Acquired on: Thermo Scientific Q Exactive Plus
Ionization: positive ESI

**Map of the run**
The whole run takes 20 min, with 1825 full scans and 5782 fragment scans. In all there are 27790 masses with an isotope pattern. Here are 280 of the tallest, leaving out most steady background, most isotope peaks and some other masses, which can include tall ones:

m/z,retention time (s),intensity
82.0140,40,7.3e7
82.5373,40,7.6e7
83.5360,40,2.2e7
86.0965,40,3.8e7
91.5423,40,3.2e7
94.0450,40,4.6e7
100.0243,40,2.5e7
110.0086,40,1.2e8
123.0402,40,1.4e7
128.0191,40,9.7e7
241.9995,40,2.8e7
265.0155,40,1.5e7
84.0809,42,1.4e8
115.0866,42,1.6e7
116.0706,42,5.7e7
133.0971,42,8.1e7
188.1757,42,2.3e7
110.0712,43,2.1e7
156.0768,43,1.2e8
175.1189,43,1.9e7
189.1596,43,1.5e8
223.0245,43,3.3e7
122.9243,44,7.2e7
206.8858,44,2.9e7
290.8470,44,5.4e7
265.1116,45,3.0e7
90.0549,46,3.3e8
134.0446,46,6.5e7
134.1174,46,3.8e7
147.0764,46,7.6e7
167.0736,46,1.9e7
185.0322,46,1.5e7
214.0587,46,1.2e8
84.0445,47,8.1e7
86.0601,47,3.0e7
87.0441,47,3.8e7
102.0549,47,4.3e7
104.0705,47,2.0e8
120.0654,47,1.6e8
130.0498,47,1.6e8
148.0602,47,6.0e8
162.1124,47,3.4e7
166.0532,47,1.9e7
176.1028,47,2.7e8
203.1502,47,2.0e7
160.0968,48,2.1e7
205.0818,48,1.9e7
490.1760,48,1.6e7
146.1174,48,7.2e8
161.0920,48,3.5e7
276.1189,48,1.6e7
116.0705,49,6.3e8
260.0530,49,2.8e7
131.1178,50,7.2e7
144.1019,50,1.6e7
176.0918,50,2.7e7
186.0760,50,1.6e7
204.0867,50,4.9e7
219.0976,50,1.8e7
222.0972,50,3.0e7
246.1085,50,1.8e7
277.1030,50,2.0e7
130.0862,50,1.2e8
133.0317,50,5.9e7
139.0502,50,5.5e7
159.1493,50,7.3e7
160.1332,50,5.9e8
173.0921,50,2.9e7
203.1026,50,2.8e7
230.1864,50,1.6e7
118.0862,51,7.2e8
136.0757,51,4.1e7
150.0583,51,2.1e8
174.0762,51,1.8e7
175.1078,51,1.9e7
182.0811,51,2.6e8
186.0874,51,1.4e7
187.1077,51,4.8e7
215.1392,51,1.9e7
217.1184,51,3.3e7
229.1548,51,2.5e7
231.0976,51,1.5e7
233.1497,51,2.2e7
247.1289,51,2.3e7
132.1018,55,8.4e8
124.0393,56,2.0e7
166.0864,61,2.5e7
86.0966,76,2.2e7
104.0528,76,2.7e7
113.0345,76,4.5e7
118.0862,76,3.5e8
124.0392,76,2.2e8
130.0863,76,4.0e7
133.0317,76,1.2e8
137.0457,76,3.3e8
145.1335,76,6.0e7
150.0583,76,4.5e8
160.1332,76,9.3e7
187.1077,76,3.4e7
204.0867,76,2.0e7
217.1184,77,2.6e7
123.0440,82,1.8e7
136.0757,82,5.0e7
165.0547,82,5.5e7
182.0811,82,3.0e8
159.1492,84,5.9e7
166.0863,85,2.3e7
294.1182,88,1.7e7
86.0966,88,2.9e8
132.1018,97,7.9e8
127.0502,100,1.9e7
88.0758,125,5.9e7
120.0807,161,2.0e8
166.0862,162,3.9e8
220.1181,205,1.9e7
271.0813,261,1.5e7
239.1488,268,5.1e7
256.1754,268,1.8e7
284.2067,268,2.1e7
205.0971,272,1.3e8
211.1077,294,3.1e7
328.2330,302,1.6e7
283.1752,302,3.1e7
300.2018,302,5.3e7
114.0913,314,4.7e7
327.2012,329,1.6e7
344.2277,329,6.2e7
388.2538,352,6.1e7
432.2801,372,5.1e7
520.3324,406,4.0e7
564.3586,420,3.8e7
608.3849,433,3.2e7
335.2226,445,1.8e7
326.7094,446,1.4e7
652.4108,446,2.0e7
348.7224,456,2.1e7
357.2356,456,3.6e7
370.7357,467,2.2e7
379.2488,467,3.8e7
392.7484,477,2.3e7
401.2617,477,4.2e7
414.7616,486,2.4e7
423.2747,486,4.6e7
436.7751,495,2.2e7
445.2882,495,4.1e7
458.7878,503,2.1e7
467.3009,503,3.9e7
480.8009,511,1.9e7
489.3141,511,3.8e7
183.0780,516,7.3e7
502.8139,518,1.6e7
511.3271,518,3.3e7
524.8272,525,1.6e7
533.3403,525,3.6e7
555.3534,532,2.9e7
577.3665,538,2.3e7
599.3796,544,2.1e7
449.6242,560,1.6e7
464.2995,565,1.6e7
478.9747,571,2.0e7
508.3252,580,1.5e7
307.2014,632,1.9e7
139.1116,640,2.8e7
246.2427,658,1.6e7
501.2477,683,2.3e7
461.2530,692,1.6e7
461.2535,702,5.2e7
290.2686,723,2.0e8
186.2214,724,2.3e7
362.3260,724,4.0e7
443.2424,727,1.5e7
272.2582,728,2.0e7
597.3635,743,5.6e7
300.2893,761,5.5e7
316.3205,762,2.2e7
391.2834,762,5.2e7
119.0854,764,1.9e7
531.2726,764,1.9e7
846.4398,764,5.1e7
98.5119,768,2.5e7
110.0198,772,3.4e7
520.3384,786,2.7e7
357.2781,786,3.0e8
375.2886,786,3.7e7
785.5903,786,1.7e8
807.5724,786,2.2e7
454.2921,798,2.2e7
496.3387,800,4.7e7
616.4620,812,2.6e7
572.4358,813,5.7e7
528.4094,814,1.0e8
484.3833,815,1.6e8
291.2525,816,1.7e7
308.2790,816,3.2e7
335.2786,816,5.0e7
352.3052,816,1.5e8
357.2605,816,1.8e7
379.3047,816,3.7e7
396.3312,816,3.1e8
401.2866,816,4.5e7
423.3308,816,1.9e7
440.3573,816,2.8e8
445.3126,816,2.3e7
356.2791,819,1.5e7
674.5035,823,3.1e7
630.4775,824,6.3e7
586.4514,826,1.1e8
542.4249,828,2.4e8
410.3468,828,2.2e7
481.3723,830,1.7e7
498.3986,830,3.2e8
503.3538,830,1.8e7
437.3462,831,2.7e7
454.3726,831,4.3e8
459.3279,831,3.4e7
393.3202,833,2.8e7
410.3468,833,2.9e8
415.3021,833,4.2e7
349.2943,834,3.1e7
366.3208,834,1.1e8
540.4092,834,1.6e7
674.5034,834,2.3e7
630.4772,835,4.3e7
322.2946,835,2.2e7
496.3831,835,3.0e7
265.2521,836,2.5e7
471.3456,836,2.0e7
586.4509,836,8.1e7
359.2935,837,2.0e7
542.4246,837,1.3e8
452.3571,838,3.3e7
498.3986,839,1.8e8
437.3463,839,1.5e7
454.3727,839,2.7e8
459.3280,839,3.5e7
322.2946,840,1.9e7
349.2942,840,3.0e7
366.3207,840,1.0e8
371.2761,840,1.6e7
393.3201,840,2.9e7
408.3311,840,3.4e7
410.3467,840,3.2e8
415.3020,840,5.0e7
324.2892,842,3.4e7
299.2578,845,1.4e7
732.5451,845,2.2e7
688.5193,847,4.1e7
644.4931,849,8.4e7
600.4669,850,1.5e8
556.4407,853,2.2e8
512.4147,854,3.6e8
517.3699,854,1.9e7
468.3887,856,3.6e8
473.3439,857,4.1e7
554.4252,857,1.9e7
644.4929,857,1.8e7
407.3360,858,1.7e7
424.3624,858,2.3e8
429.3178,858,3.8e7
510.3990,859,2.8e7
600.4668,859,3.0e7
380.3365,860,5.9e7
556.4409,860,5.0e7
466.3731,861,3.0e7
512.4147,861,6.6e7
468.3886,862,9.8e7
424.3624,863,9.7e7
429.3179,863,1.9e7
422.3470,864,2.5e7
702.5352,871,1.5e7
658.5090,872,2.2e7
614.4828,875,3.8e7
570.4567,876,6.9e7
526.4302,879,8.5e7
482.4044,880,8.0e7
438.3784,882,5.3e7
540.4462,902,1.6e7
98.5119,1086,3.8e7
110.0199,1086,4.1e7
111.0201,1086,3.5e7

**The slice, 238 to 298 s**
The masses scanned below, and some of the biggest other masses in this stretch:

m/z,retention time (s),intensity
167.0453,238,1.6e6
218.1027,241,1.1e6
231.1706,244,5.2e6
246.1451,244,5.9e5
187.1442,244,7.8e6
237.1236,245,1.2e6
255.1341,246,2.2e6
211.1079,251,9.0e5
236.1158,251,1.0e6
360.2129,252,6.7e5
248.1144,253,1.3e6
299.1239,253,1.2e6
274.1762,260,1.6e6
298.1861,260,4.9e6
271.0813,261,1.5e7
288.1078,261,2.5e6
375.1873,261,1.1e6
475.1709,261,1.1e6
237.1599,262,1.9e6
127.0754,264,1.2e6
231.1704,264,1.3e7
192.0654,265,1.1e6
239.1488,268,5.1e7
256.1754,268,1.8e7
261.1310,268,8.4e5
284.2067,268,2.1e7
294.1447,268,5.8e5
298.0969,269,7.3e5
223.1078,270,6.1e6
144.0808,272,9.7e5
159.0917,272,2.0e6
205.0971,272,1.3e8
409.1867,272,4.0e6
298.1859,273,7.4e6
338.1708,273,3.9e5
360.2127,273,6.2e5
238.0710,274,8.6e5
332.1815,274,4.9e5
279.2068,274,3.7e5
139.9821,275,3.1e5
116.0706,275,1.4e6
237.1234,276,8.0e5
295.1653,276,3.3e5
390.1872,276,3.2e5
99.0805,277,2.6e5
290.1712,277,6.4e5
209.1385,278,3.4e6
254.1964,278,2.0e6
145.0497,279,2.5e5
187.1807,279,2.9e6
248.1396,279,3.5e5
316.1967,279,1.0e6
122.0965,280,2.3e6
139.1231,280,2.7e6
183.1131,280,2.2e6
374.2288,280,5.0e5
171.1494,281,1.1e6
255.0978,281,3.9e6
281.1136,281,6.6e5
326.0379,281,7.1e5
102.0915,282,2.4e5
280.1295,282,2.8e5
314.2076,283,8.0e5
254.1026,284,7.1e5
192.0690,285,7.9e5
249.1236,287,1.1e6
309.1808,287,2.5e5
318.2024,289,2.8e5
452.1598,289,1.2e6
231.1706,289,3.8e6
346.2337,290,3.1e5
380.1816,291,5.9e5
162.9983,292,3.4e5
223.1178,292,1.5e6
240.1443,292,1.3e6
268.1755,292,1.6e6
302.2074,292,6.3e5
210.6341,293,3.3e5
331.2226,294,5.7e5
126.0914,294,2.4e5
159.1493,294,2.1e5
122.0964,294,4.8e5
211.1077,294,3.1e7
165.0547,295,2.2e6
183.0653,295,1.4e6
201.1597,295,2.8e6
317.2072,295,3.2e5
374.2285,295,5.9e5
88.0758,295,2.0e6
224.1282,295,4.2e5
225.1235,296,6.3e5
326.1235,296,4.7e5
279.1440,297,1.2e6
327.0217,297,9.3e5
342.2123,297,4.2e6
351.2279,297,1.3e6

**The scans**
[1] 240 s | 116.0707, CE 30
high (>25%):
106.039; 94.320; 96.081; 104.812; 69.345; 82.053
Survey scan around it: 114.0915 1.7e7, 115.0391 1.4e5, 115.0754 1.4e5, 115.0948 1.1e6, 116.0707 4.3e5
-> Ion formula C5H10NO2+; adduct and structure open. Possibly formed in the source. Some main peaks are unassigned, so the spectrum may be mixed.

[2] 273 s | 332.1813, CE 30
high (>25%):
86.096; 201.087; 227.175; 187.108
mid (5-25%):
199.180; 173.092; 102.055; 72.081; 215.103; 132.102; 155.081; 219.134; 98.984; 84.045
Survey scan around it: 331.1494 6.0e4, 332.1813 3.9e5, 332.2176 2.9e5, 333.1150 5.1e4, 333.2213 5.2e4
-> Ion C14H26N3O6+, likely [M+H]+ of C14H25N3O6; structure open. (p = 0.98).
Assigned peaks: 227.175 = C12H23N2O2+ | 219.134 = C9H19N2O4+ | 215.103 = C9H15N2O4+ | 201.087 = C8H13N2O4+ | 199.180 = C11H23N2O+ | 187.108 = C8H15N2O3+ | 173.092 = C7H13N2O3+ | 155.081 = C7H11N2O2+ | 132.102 = C6H14NO2+ | 102.055 = C4H8NO2+ | 86.096 = C5H12N+ | 84.045 = C4H6NO+ | 72.081 = C4H10N+
Chance of each structure for C14H25N3O6 [M+H]+: Asp-Val-Val, CC(C)C(NC(=O)C(NC(=O)C(N)CC(=O)O)C(C)C)C(=O)O: 0.15 | not listed: 0.85

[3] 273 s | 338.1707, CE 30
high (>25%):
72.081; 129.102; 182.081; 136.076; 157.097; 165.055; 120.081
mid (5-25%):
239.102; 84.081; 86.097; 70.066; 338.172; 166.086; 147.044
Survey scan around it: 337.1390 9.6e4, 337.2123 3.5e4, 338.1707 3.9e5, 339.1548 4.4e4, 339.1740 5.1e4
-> Ion C16H24N3O5+, likely [M+H]+ of C16H23N3O5; structure open. (p = 0.98).
Assigned peaks: 338.172 = C16H24N3O5+ precursor | 239.102 = C11H15N2O4+ loss of C5H9NO | 182.081 = C9H12NO3+ | 166.086 = C9H12NO2+ | 165.055 = C9H9O3+ | 157.097 = C7H13N2O2+ | 147.044 = C9H7O2+ | 136.076 = C8H10NO+ | 129.102 = C6H13N2O+ | 120.081 = C8H10N+ | 86.097 = C5H12N+ | 84.081 = C5H10N+ | 72.081 = C4H10N+ | 70.066 = C4H8N+
Chance of each structure for C16H23N3O5 [M+H]+: Val-Gly-Tyr, CC(C)C(N)C(=O)NCC(=O)NC(Cc1ccc(O)cc1)C(=O)O: 0.47 | Gly-Val-Tyr, CC(C)C(NC(=O)CN)C(=O)NC(Cc1ccc(O)cc1)C(=O)O: 0.07 | not listed: 0.46

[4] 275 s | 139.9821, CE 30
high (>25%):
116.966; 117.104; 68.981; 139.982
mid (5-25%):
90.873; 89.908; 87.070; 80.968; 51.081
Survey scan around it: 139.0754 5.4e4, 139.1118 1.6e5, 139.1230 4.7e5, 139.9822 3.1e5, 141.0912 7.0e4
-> Reads as inorganic or metal-containing ion. (p = 0.65)

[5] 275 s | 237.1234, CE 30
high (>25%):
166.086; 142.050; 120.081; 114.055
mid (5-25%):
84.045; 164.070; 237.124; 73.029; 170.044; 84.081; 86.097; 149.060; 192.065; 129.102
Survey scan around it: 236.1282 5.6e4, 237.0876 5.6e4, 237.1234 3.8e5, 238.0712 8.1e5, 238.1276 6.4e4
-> Tentatively Ala-phe, CC(N)C(=O)NC(Cc1ccccc1)C(=O)O or a related isomer (C12H16N2O3, [M+H]+). (p = 0.51).
Assigned peaks: 237.124 = C12H17N2O3+ precursor | 192.065 = C10H10NO3+ loss of C2H7N | 166.086 = C9H12NO2+ loss of C3H5NO | 164.070 = C9H10NO2+ loss of C3H7NO | 149.060 = C9H9O2+ loss of C3H8N2O | 142.050 = C6H8NO3+ loss of C6H9N | 129.102 = C6H13N2O+ | 120.081 = C8H10N+ | 114.055 = C5H8NO2+ | 86.097 = C5H12N+ | 84.081 = C5H10N+ | 84.045 = C4H6NO+ | 73.029 = C3H5O2+
Chance of each structure for C12H16N2O3 [M+H]+: Ala-phe, CC(N)C(=O)NC(Cc1ccccc1)C(=O)O: 0.10 | not listed: 0.90

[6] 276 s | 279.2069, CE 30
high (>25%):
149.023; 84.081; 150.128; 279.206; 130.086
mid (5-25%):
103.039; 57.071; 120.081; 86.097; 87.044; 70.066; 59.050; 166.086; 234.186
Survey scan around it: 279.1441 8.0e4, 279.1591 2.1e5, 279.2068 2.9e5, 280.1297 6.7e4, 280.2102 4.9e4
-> Ion formula probably C16H27N2O2+. (p = 0.76) Class: Carboxylic acids and derivatives. The spectrum may be mixed.
Assigned peaks: 279.206 = C16H27N2O2+ precursor | 234.186 = C15H24NO+ loss of CH3NO | 166.086 = C9H12NO2+ | 150.128 = C10H16N+ | 130.086 = C6H12NO2+ | 120.081 = C8H10N+ | 87.044 = C4H7O2+ | 86.097 = C5H12N+ | 84.081 = C5H10N+ | 70.066 = C4H8N+ | 59.050 = C3H7O+ | 57.071 = C4H9+

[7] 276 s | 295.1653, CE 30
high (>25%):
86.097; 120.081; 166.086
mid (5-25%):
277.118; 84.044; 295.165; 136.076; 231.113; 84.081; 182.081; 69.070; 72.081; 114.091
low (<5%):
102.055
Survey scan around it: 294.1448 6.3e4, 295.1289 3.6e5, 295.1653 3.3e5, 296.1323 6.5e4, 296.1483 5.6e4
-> Tentatively H-Leu-Tyr-OH, CC(C)CC(N)C(=O)NC(Cc1ccc(O)cc1)C(=O)O or a related isomer (C15H22N2O4, [M+H]+). (p = 0.55) Class: Carboxylic acids and derivatives. The spectrum may be mixed.
Assigned peaks: 295.165 = C15H23N2O4+ precursor | 231.113 = C13H15N2O2+ | 182.081 = C9H12NO3+ | 166.086 = C9H12NO2+ | 136.076 = C8H10NO+ | 120.081 = C8H10N+ | 114.091 = C6H12NO+ | 102.055 = C4H8NO2+ | 86.097 = C5H12N+ | 84.081 = C5H10N+ | 84.044 = C4H6NO+ | 72.081 = C4H10N+ | 69.070 = C5H9+

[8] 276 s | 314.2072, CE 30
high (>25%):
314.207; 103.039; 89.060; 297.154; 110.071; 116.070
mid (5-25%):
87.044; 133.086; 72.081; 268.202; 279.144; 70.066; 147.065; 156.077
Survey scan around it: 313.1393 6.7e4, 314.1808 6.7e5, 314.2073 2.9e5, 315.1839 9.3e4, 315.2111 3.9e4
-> Ion formula probably C15H28N3O4+. (p = 0.50) The spectrum may be mixed.
Assigned peaks: 314.207 = C15H28N3O4+ precursor | 268.202 = C14H26N3O2+ loss of CH2O2 | 156.077 = C6H10N3O2+ | 147.065 = C6H11O4+ | 116.070 = C5H10NO2+ | 110.071 = C5H8N3+ | 103.039 = C4H7O3+ | 87.044 = C4H7O2+ | 72.081 = C4H10N+ | 70.066 = C4H8N+

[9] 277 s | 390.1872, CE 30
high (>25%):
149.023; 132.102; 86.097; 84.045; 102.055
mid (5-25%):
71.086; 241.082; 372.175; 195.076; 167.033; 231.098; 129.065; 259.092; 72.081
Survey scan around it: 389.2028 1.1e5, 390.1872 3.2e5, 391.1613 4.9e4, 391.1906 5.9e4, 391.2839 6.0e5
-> Tentatively Glu-Glu-Leu, CC(C)CC(NC(=O)C(CCC(=O)O)NC(=O)C(N)CCC(=O)O)C(=O)O or a related isomer (C16H27N3O8, [M+H]+). (p = 0.52). Class: Polypeptides.
Assigned peaks: 372.175 = C16H26N3O7+ loss of H2O | 259.092 = C10H15N2O6+ | 241.082 = C10H13N2O5+ | 231.098 = C9H15N2O5+ | 195.076 = C9H11N2O3+ | 167.033 = C8H7O4+ | 149.023 = C8H5O3+ | 132.102 = C6H14NO2+ | 129.065 = C5H9N2O2+ | 102.055 = C4H8NO2+ | 86.097 = C5H12N+ | 84.045 = C4H6NO+ | 72.081 = C4H10N+ | 71.086 = C5H11+
Chance of each structure for C16H27N3O8 [M+H]+: Glu-Glu-Leu, CC(C)CC(NC(=O)C(CCC(=O)O)NC(=O)C(N)CCC(=O)O)C(=O)O: 0.34 | Glu-Glu-Ile, CCC(C)C(NC(=O)C(CCC(=O)O)NC(=O)C(N)CCC(=O)O)C(=O)O: 0.10 | not listed: 0.56

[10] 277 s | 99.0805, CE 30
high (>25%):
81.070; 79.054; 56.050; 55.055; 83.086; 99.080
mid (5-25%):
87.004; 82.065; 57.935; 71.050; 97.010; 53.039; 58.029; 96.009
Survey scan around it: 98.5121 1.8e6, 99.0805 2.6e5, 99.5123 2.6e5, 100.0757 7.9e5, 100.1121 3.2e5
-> Ion C6H11O+, likely [M+H]+ of C6H10O; structure open. The spectrum may be mixed.

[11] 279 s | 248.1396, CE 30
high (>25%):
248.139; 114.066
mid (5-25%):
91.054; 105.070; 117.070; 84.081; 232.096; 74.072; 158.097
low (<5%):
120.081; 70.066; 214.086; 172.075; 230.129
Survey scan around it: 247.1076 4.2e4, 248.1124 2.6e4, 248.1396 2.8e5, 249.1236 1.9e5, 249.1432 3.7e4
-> Ion C13H18N3O2+, likely [M+H]+ of C13H17N3O2; structure open. (p = 0.84). Class: Carboxylic acids and derivatives.
Assigned peaks: 248.139 = C13H18N3O2+ precursor | 230.129 = C13H16N3O+ loss of H2O | 172.075 = C11H10NO+ loss of C2H8N2O | 158.097 = C11H12N+ loss of C2H6N2O2 | 120.081 = C8H10N+ | 117.070 = C9H9+ | 114.066 = C4H8N3O+ | 105.070 = C8H9+ | 91.054 = C7H7+ | 84.081 = C5H10N+ | 70.066 = C4H8N+

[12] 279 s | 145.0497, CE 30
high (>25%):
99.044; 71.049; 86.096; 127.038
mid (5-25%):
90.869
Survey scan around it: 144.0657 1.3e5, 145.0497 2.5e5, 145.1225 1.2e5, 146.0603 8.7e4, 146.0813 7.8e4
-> Mass differences fit H2O to 127.038, CH2O2 to 99.044, C2H2O3 to 71.049. By mass alone: 99.044 C5H7O2+, 71.049 C4H7O+.

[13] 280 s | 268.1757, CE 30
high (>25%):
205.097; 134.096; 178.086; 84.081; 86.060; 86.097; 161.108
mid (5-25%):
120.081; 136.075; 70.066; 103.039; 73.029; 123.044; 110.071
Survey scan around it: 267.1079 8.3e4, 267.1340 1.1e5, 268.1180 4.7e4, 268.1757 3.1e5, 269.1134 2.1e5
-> Ion formula probably C11H26NO6+. The call may need more than this one scan. (p = 0.65).
Assigned peaks: 123.044 = C7H7O2+ | 103.039 = C4H7O3+ | 73.029 = C3H5O2+

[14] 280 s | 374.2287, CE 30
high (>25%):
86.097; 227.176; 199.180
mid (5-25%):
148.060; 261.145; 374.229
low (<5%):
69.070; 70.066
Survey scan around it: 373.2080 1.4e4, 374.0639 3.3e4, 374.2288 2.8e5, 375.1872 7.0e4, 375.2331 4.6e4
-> Tentatively Ile-Ile-Glu, CCC(C)C(N)C(=O)NC(C(=O)NC(CCC(=O)O)C(=O)O)C(C)CC or a related isomer (C17H31N3O6, [M+H]+). (p = 0.51).
Assigned peaks: 374.229 = C17H32N3O6+ precursor | 261.145 = C11H21N2O5+ | 227.176 = C12H23N2O2+ | 199.180 = C11H23N2O+ | 148.060 = C5H10NO4+ | 86.097 = C5H12N+
Chance of each structure for C17H31N3O6 [M+H]+: Ile-Ile-Glu, CCC(C)C(N)C(=O)NC(C(=O)NC(CCC(=O)O)C(=O)O)C(C)CC: 0.17 | Leu-Leu-Glu, CC(C)CC(N)C(=O)NC(CC(C)C)C(=O)NC(CCC(=O)O)C(=O)O: 0.10 | Ile-Leu-Glu, CCC(C)C(N)C(=O)NC(CC(C)C)C(=O)NC(CCC(=O)O)C(=O)O: 0.07 | Leu-Ile-Glu, CCC(C)C(NC(=O)C(N)CC(C)C)C(=O)NC(CCC(=O)O)C(=O)O: 0.05 | not listed: 0.61

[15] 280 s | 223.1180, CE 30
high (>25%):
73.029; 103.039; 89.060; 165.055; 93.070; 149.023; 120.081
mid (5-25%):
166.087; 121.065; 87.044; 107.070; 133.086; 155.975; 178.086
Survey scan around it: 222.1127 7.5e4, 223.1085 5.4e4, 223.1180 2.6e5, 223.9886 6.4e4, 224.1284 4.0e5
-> By mass alone: 166.087 C9H12NO2+, 120.081 C8H10N+, 107.070 C4H11O3+, 103.039 C4H7O3+, 89.060 C4H9O2+, 87.044 C4H7O2+, 73.029 C3H5O2+. Possible markers: 120.081 (phenylalanine immonium), 89.060 (polyethylene glycol unit).

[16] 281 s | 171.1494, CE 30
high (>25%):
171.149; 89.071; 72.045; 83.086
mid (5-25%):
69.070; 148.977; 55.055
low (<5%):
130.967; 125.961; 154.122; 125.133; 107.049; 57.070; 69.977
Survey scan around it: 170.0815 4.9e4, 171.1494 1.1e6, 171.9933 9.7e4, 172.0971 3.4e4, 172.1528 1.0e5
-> Ion C9H19N2O+, likely [M+H]+ of C9H18N2O; structure open. (p = 0.88).
Assigned peaks: 171.149 = C9H19N2O+ precursor | 89.071 = C3H9N2O+ loss of C6H10 | 83.086 = C6H11+ loss of C3H8N2O | 72.045 = C3H6NO+ loss of C6H13N | 69.070 = C5H9+ | 55.055 = C4H7+
Chance of each structure for C9H18N2O [M+H]+: 3-Cyclohexyl-1,1-dimethylurea, CN(C)C(=O)NC1CCCCC1: 0.27 | not listed: 0.73

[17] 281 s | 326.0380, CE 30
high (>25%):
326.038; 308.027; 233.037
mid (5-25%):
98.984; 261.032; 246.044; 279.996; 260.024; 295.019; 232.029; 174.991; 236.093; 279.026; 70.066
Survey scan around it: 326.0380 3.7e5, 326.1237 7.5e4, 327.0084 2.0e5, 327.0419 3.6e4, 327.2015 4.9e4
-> Likely Urothion, CSc1c(C(O)CO)sc2nc3nc(N)[nH]c(=O)c3nc12 (C11H11N5O3S2, [M+H]+). (p = 0.75).
Assigned peaks: 326.038 = C11H12N5O3S2+ precursor | 308.027 = C11H10N5O2S2+ loss of H2O | 295.019 = C10H9N5O2S2+• | 279.996 = C9H6N5O2S2+ loss of C2H6O | 261.032 = C10H7N5O2S+• | 260.024 = C10H6N5O2S+ | 246.044 = C10H8N5OS+ loss of CH4O2S | 233.037 = C9H7N5OS+• | 232.029 = C9H6N5OS+ loss of C2H6O2S | 70.066 = C4H8N+
Chance of each structure for C11H11N5O3S2 [M+H]+: Urothion, CSc1c(C(O)CO)sc2nc3nc(N)[nH]c(=O)c3nc12: 0.75 | not listed: 0.25

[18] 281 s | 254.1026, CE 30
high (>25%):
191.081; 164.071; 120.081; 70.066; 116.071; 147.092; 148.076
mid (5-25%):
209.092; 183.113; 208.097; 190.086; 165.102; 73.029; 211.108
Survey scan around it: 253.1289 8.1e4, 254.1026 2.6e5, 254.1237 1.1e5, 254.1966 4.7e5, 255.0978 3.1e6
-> Ion C12H16NO5+, likely [M+H]+ of C12H15NO5; structure open. A better scan would help confirm this. (p = 0.93) The spectrum may be mixed.
Assigned peaks: 208.097 = C11H14NO3+ loss of CH2O2 | 190.086 = C11H12NO2+ loss of CH2O2 + H2O | 164.071 = C9H10NO2+ loss of C3H6O3 | 148.076 = C9H10NO+ | 120.081 = C8H10N+ | 116.071 = C5H10NO2+ | 73.029 = C3H5O2+ | 70.066 = C4H8N+
Chance of each structure for C12H15NO5 [M+H]+: 4-amino-2-benzyl-2-hydroxypentanedioic acid, NC(CC(O)(Cc1ccccc1)C(=O)O)C(=O)O: 0.17 | not listed: 0.83

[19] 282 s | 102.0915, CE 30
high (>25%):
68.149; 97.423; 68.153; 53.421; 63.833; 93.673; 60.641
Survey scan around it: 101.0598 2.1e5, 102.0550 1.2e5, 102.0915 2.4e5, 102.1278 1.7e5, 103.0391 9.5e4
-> Ion formula probably C5H12NO+. A better scan would help confirm this. Some main peaks are unassigned, so the spectrum may be mixed. The spectrum may be mixed.

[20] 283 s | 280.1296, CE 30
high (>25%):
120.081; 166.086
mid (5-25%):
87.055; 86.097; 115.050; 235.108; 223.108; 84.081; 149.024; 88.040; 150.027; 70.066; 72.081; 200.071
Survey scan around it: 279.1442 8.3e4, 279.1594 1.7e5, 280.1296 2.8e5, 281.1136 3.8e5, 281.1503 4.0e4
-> Ion C13H18N3O4+, likely [M+H]+ of C13H17N3O4; structure open. (p = 0.97). Class: Carboxylic acids and derivatives.
Assigned peaks: 235.108 = C12H15N2O3+ loss of CH3NO | 223.108 = C11H15N2O3+ loss of C2H3NO | 200.071 = C12H10NO2+ | 166.086 = C9H12NO2+ | 149.024 = C8H5O3+ | 120.081 = C8H10N+ | 115.050 = C4H7N2O2+ | 88.040 = C3H6NO2+ | 87.055 = C3H7N2O+ | 86.097 = C5H12N+ | 84.081 = C5H10N+ | 72.081 = C4H10N+ | 70.066 = C4H8N+

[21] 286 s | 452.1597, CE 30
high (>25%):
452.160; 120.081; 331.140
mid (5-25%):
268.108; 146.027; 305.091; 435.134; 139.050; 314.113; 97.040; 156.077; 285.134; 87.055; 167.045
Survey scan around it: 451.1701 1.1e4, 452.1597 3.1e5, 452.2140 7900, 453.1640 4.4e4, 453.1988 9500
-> Ion formula C19H26N5O6S+; adduct and structure open. (p = 0.92).
Assigned peaks: 452.160 = C19H26N5O6S+ precursor | 435.134 = C19H23N4O6S+ loss of NH3 | 331.140 = C16H19N4O4+ | 167.045 = C7H7N2O3+ | 156.077 = C6H10N3O2+ | 146.027 = C5H8NO2S+ | 139.050 = C6H7N2O2+ | 120.081 = C8H10N+ | 97.040 = C4H5N2O+ | 87.055 = C3H7N2O+

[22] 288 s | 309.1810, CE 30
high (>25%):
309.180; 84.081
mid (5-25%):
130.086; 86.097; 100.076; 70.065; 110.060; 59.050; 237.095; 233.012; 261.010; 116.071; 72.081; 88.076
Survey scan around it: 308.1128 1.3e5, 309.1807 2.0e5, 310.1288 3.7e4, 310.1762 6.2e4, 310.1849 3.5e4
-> Ion formula probably C16H25N2O4+. (p = 0.69).
Assigned peaks: 309.180 = C16H25N2O4+ precursor | 130.086 = C6H12NO2+ | 116.071 = C5H10NO2+ | 110.060 = C6H8NO+ | 100.076 = C5H10NO+ | 88.076 = C4H10NO+ | 86.097 = C5H12N+ | 84.081 = C5H10N+ | 72.081 = C4H10N+ | 70.065 = C4H8N+ | 59.050 = C3H7O+

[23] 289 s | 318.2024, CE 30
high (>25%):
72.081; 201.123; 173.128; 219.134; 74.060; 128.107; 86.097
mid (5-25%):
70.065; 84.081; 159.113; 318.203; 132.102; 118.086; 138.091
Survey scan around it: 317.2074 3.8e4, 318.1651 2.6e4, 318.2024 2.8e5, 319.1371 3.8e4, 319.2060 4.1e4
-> Ion C14H28N3O5+, likely [M+H]+ of C14H27N3O5; structure open. (p = 0.98).
Assigned peaks: 318.203 = C14H28N3O5+ precursor | 219.134 = C9H19N2O4+ loss of C5H9NO | 201.123 = C9H17N2O3+ | 173.128 = C8H17N2O2+ | 159.113 = C7H15N2O2+ | 138.091 = C8H12NO+ | 132.102 = C6H14NO2+ | 128.107 = C7H14NO+ | 118.086 = C5H12NO2+ | 86.097 = C5H12N+ | 84.081 = C5H10N+ | 74.060 = C3H8NO+ | 72.081 = C4H10N+ | 70.065 = C4H8N+
Chance of each structure for C14H27N3O5 [M+H]+: Val-Thr-Val, CC(C)C(N)C(=O)NC(C(=O)NC(C(=O)O)C(C)C)C(C)O: 0.49 | not listed: 0.51

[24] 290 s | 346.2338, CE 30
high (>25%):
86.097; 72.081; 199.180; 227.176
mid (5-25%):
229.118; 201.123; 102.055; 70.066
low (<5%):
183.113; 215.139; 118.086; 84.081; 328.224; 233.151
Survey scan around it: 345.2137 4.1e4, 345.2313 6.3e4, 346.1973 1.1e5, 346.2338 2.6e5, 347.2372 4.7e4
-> Tentatively Leu-Thr-Ile, CCC(C)C(NC(=O)C(NC(=O)C(N)CC(C)C)C(C)O)C(=O)O or a related isomer (C16H31N3O5, [M+H]+). (p = 0.51). Class: Polypeptides.
Assigned peaks: 229.118 = C10H17N2O4+ | 227.176 = C12H23N2O2+ | 201.123 = C9H17N2O3+ | 199.180 = C11H23N2O+ | 102.055 = C4H8NO2+ | 86.097 = C5H12N+ | 72.081 = C4H10N+ | 70.066 = C4H8N+

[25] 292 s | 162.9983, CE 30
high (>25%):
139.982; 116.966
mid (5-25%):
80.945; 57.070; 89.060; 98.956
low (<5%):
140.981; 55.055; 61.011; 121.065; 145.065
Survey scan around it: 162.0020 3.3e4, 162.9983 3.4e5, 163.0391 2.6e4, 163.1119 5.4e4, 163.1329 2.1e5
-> Reads as inorganic or metal-containing ion. (p = 0.80) The spectrum may be mixed.

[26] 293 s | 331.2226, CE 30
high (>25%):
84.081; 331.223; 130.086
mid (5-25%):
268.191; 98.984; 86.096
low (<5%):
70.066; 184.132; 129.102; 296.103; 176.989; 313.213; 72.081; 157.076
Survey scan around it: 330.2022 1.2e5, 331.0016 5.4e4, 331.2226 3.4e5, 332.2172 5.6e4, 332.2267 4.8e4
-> Ion C16H31N2O5+, likely [M+H]+ of C16H30N2O5; structure open. (p = 0.92).
Assigned peaks: 331.223 = C16H31N2O5+ precursor | 268.191 = C15H26NO3+ loss of CH5NO2 | 184.132 = C10H18NO2+ | 130.086 = C6H12NO2+ | 86.096 = C5H12N+ | 84.081 = C5H10N+ | 70.066 = C4H8N+
Chance of each structure for C16H30N2O5 [M+H]+: NCCCCC(NC(=O)CCCCCCCCC(=O)O)C(=O)O (in silico): 0.07 | NC(CCCCNC(=O)CCCCCCCCC(=O)O)C(=O)O (in silico): 0.05 | not listed: 0.88

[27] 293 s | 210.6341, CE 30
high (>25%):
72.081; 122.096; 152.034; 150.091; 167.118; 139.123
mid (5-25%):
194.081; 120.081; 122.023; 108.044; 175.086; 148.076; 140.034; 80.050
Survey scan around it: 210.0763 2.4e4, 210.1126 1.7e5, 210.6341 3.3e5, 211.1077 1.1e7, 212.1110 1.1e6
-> Not annotated. The spectrum may be mixed.

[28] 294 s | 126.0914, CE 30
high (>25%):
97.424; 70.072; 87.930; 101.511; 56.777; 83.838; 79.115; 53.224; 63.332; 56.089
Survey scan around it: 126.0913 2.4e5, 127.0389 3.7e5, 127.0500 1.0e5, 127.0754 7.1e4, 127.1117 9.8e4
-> Ion formula C7H12NO+; adduct and structure open. Some main peaks are unassigned, so the spectrum may be mixed.

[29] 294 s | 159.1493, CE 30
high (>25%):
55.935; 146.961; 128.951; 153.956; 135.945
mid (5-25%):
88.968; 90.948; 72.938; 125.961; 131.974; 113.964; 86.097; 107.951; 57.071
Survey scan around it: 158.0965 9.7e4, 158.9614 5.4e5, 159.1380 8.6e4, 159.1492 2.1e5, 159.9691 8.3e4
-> Reads as inorganic or metal-containing ion. (p = 0.80) The spectrum may be mixed.

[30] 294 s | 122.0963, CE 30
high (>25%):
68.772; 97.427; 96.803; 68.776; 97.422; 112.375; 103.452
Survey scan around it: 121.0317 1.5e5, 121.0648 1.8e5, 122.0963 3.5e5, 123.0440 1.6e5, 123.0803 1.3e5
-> Ion formula C8H12N+; adduct and structure open. Possibly formed in the source. Some main peaks are unassigned, so the spectrum may be mixed.

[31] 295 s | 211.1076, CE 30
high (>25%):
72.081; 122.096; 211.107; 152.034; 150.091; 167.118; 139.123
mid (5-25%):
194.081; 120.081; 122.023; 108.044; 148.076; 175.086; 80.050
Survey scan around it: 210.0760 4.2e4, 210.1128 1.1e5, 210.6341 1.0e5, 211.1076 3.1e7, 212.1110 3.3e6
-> Ion C10H15N2O3+, likely [M+H]+ of C10H14N2O3; structure open. (p = 0.91).
Assigned peaks: 211.107 = C10H15N2O3+ precursor | 194.081 = C10H12NO3+ loss of NH3 | 175.086 = C10H11N2O+ loss of 2 H2O | 167.118 = C9H15N2O+ loss of CO2 | 152.034 = C7H6NO3+ loss of C3H9N | 150.091 = C9H12NO+ loss of CH3NO2 | 148.076 = C9H10NO+ loss of CH5NO2 | 139.123 = C8H15N2+ loss of C2O3 | 122.096 = C8H12N+ loss of C2H3NO3 | 122.023 = C6H4NO2+ loss of C4H11NO | 120.081 = C8H10N+ loss of C2H5NO3 | 108.044 = C6H6NO+ | 80.050 = C5H6N+ | 72.081 = C4H10N+
Chance of each structure for C10H14N2O3 [M+H]+: NCCCCn1c(C=O)ccc1C(=O)O (in silico): 0.12 | not listed: 0.88

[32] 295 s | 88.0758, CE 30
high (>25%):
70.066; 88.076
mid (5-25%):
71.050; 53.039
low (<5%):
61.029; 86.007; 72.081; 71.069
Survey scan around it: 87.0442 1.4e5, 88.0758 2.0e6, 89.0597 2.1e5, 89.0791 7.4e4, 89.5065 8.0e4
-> Ion formula C4H10NO+; adduct and structure open. Possibly formed in the source. (p = 1.00).
Assigned peaks: 88.076 = C4H10NO+ precursor | 71.050 = C4H7O+ loss of NH3 | 70.066 = C4H8N+ loss of H2O | 53.039 = C4H5+ loss of H2O + NH3

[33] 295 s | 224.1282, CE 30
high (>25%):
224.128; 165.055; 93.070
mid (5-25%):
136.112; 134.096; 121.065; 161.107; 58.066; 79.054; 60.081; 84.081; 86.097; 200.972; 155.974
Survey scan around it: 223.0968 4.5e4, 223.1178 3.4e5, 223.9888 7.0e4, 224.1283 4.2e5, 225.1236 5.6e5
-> Ion formula C12H18NO3+; adduct and structure open. A better scan would help confirm this. (p = 0.98).
Assigned peaks: 224.128 = C12H18NO3+ precursor | 165.055 = C9H9O3+ loss of C3H9N | 136.112 = C9H14N+ loss of C3H4O3 | 134.096 = C9H12N+ loss of C3H6O3 | 121.065 = C8H9O+ | 93.070 = C7H9+ | 86.097 = C5H12N+ | 84.081 = C5H10N+ | 79.054 = C6H7+ | 60.081 = C3H10N+ | 58.066 = C3H8N+

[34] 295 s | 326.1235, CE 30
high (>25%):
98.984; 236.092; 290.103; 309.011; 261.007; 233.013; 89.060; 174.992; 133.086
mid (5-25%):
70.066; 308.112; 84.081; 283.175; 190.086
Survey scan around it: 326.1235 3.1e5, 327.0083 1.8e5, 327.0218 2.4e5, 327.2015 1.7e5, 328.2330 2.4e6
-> Ion formula probably C15H20NO7+. Another ion of the same compound would help confirm this. Some main peaks are unassigned, so the spectrum may be mixed.

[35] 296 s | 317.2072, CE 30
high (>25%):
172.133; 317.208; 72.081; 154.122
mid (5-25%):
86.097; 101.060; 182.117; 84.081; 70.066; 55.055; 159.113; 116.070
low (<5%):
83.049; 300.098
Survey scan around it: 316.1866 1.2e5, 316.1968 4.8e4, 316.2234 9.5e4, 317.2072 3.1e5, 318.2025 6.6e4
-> Ion C15H29N2O5+, likely [M+H]+ of C15H28N2O5; structure open. (p = 0.94). Class: Carboxylic acids and derivatives.
Assigned peaks: 317.208 = C15H29N2O5+ precursor | 182.117 = C10H16NO2+ | 172.133 = C9H18NO2+ | 159.113 = C7H15N2O2+ | 154.122 = C9H16NO+ | 116.070 = C5H10NO2+ | 101.060 = C5H9O2+ | 86.097 = C5H12N+ | 84.081 = C5H10N+ | 83.049 = C5H7O+ | 72.081 = C4H10N+ | 70.066 = C4H8N+ | 55.055 = C4H7+
Chance of each structure for C15H28N2O5 [M+H]+: CCC(O)CC(=O)NC(C(=O)NC(C(=O)O)C(C)C)C(C)C (in silico): 0.12 | not listed: 0.88

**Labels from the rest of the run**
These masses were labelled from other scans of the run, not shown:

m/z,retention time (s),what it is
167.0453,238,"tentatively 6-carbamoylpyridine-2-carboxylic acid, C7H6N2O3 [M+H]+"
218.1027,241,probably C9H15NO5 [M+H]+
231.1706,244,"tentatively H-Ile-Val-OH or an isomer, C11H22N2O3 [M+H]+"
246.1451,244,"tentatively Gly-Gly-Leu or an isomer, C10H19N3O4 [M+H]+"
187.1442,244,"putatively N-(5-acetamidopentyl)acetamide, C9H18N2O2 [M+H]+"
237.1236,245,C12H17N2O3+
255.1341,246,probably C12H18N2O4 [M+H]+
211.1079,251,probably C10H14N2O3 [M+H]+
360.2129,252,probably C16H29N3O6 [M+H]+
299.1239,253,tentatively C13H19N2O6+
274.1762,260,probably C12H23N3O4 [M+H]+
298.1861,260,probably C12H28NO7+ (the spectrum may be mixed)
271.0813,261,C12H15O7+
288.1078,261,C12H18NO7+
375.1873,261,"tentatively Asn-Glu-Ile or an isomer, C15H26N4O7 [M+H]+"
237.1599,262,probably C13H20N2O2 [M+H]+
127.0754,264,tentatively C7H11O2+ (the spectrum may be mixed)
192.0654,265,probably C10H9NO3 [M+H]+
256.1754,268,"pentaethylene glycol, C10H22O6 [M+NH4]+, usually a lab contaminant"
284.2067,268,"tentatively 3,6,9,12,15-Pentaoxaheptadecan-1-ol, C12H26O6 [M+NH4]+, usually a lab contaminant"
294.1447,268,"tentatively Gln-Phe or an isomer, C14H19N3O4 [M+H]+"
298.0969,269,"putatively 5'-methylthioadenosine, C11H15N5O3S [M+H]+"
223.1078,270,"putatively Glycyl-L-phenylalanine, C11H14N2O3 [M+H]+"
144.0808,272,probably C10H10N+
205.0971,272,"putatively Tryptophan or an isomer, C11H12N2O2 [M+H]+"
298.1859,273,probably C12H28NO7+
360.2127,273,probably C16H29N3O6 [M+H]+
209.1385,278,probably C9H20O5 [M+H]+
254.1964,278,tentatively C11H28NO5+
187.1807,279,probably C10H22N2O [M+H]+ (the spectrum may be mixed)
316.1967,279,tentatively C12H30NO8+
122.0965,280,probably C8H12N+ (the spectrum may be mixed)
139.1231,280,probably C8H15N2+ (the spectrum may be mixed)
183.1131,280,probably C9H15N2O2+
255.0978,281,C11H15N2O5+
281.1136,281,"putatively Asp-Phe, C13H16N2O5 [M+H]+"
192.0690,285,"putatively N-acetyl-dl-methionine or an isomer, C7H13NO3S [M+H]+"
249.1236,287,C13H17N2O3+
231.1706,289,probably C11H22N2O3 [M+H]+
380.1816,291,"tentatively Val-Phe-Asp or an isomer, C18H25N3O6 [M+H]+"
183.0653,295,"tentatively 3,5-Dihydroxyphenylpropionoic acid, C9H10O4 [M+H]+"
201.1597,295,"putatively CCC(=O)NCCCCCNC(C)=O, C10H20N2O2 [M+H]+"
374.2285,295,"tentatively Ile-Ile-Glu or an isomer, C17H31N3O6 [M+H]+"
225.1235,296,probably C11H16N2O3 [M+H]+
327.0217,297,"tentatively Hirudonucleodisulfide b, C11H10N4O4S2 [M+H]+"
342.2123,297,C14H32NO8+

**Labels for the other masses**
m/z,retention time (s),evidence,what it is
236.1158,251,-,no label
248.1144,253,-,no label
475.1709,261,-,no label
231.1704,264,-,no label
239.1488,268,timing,"probably [M+H]+ of the molecule that gives 256.1754 (pentaethylene glycol), usually a lab contaminant"
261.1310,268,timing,"probably [M+Na]+ of the molecule that gives 256.1754 (pentaethylene glycol), usually a lab contaminant"
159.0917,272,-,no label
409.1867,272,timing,probably [2M+H]+ of the molecule that gives 205.0971 (putatively Tryptophan or an isomer)
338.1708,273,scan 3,probably C16H23N3O5 [M+H]+
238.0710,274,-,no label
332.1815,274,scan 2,probably C14H25N3O6 [M+H]+
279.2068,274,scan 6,tentatively C16H27N2O2+ (the spectrum may be mixed)
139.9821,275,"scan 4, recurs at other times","probably an inorganic or metal-containing ion (perhaps background, or a peak's tail)"
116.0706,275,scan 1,probably C5H10NO2+ (the spectrum may be mixed)
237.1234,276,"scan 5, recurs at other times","tentatively Ala-phe or an isomer, C12H16N2O3 [M+H]+ (perhaps background, or a peak's tail)"
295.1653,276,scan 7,"tentatively H-Leu-Tyr-OH or an isomer, C15H22N2O4 [M+H]+ (the spectrum may be mixed)"
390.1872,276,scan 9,"tentatively Glu-Glu-Leu or an isomer, C16H27N3O8 [M+H]+"
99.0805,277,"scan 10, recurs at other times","probably C6H10O [M+H]+ (the spectrum may be mixed) (perhaps background, or a peak's tail)"
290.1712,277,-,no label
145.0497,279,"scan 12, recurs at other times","no label (perhaps background, or a peak's tail)"
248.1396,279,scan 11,probably C13H17N3O2 [M+H]+
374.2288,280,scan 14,"tentatively Ile-Ile-Glu or an isomer, C17H31N3O6 [M+H]+"
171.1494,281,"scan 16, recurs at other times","probably C9H18N2O [M+H]+ (perhaps background, or a peak's tail)"
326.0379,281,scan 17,"likely Urothion, C11H11N5O3S2 [M+H]+"
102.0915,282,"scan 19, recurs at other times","tentatively C5H12NO+ (the spectrum may be mixed) (perhaps background, or a peak's tail)"
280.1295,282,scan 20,probably C13H17N3O4 [M+H]+
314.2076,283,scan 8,tentatively C15H28N3O4+ (the spectrum may be mixed)
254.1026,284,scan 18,probably C12H15NO5 [M+H]+ (the spectrum may be mixed)
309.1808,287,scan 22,tentatively C16H25N2O4+
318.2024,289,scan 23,probably C14H27N3O5 [M+H]+
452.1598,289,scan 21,C19H26N5O6S+
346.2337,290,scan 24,"tentatively Leu-Thr-Ile or an isomer, C16H31N3O5 [M+H]+"
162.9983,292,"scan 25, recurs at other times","probably an inorganic or metal-containing ion (perhaps background, or a peak's tail)"
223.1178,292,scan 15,no label
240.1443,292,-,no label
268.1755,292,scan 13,tentatively C11H26NO6+
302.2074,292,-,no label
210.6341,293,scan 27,no label
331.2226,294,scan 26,probably C16H30N2O5 [M+H]+
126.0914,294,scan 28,probably C7H12NO+ (the spectrum may be mixed)
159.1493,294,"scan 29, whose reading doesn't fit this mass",no label
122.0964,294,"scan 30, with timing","C8H12N+, probably an in-source fragment of the molecule that gives 211.1077 (C10H14N2O3)"
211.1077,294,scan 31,probably C10H14N2O3 [M+H]+
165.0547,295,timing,"probably [M+H-H2O]+ of the molecule that gives 183.0653 (tentatively 3,5-Dihydroxyphenylpropionoic acid)"
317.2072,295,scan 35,probably C15H28N2O5 [M+H]+
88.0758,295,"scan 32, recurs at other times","C4H10NO+ (perhaps background, or a peak's tail)"
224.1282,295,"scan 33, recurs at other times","probably C12H18NO3+ (perhaps background, or a peak's tail)"
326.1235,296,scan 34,tentatively C15H20NO7+ (the spectrum may be mixed)
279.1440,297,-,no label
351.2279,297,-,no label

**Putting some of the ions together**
- At 268 s, 3 masses probably come from one molecule, pentaethylene glycol (C10H22O6), usually a lab contaminant: 256.1754 [M+NH4]+, 239.1488 [M+H]+ and 261.1310 [M+Na]+.
- At 272 s, 2 masses probably come from one molecule, putatively Tryptophan or an isomer (C11H12N2O2): 205.0971 [M+H]+ and 409.1867 [2M+H]+.
- At 294 s, 2 masses probably come from one molecule, C10H14N2O3: 211.1077 [M+H]+ and 122.0964 fragment.
- At 295 s, 2 masses probably come from one molecule, tentatively 3,5-Dihydroxyphenylpropionoic acid (C9H10O4): 183.0653 [M+H]+ and 165.0547 [M+H-H2O]+.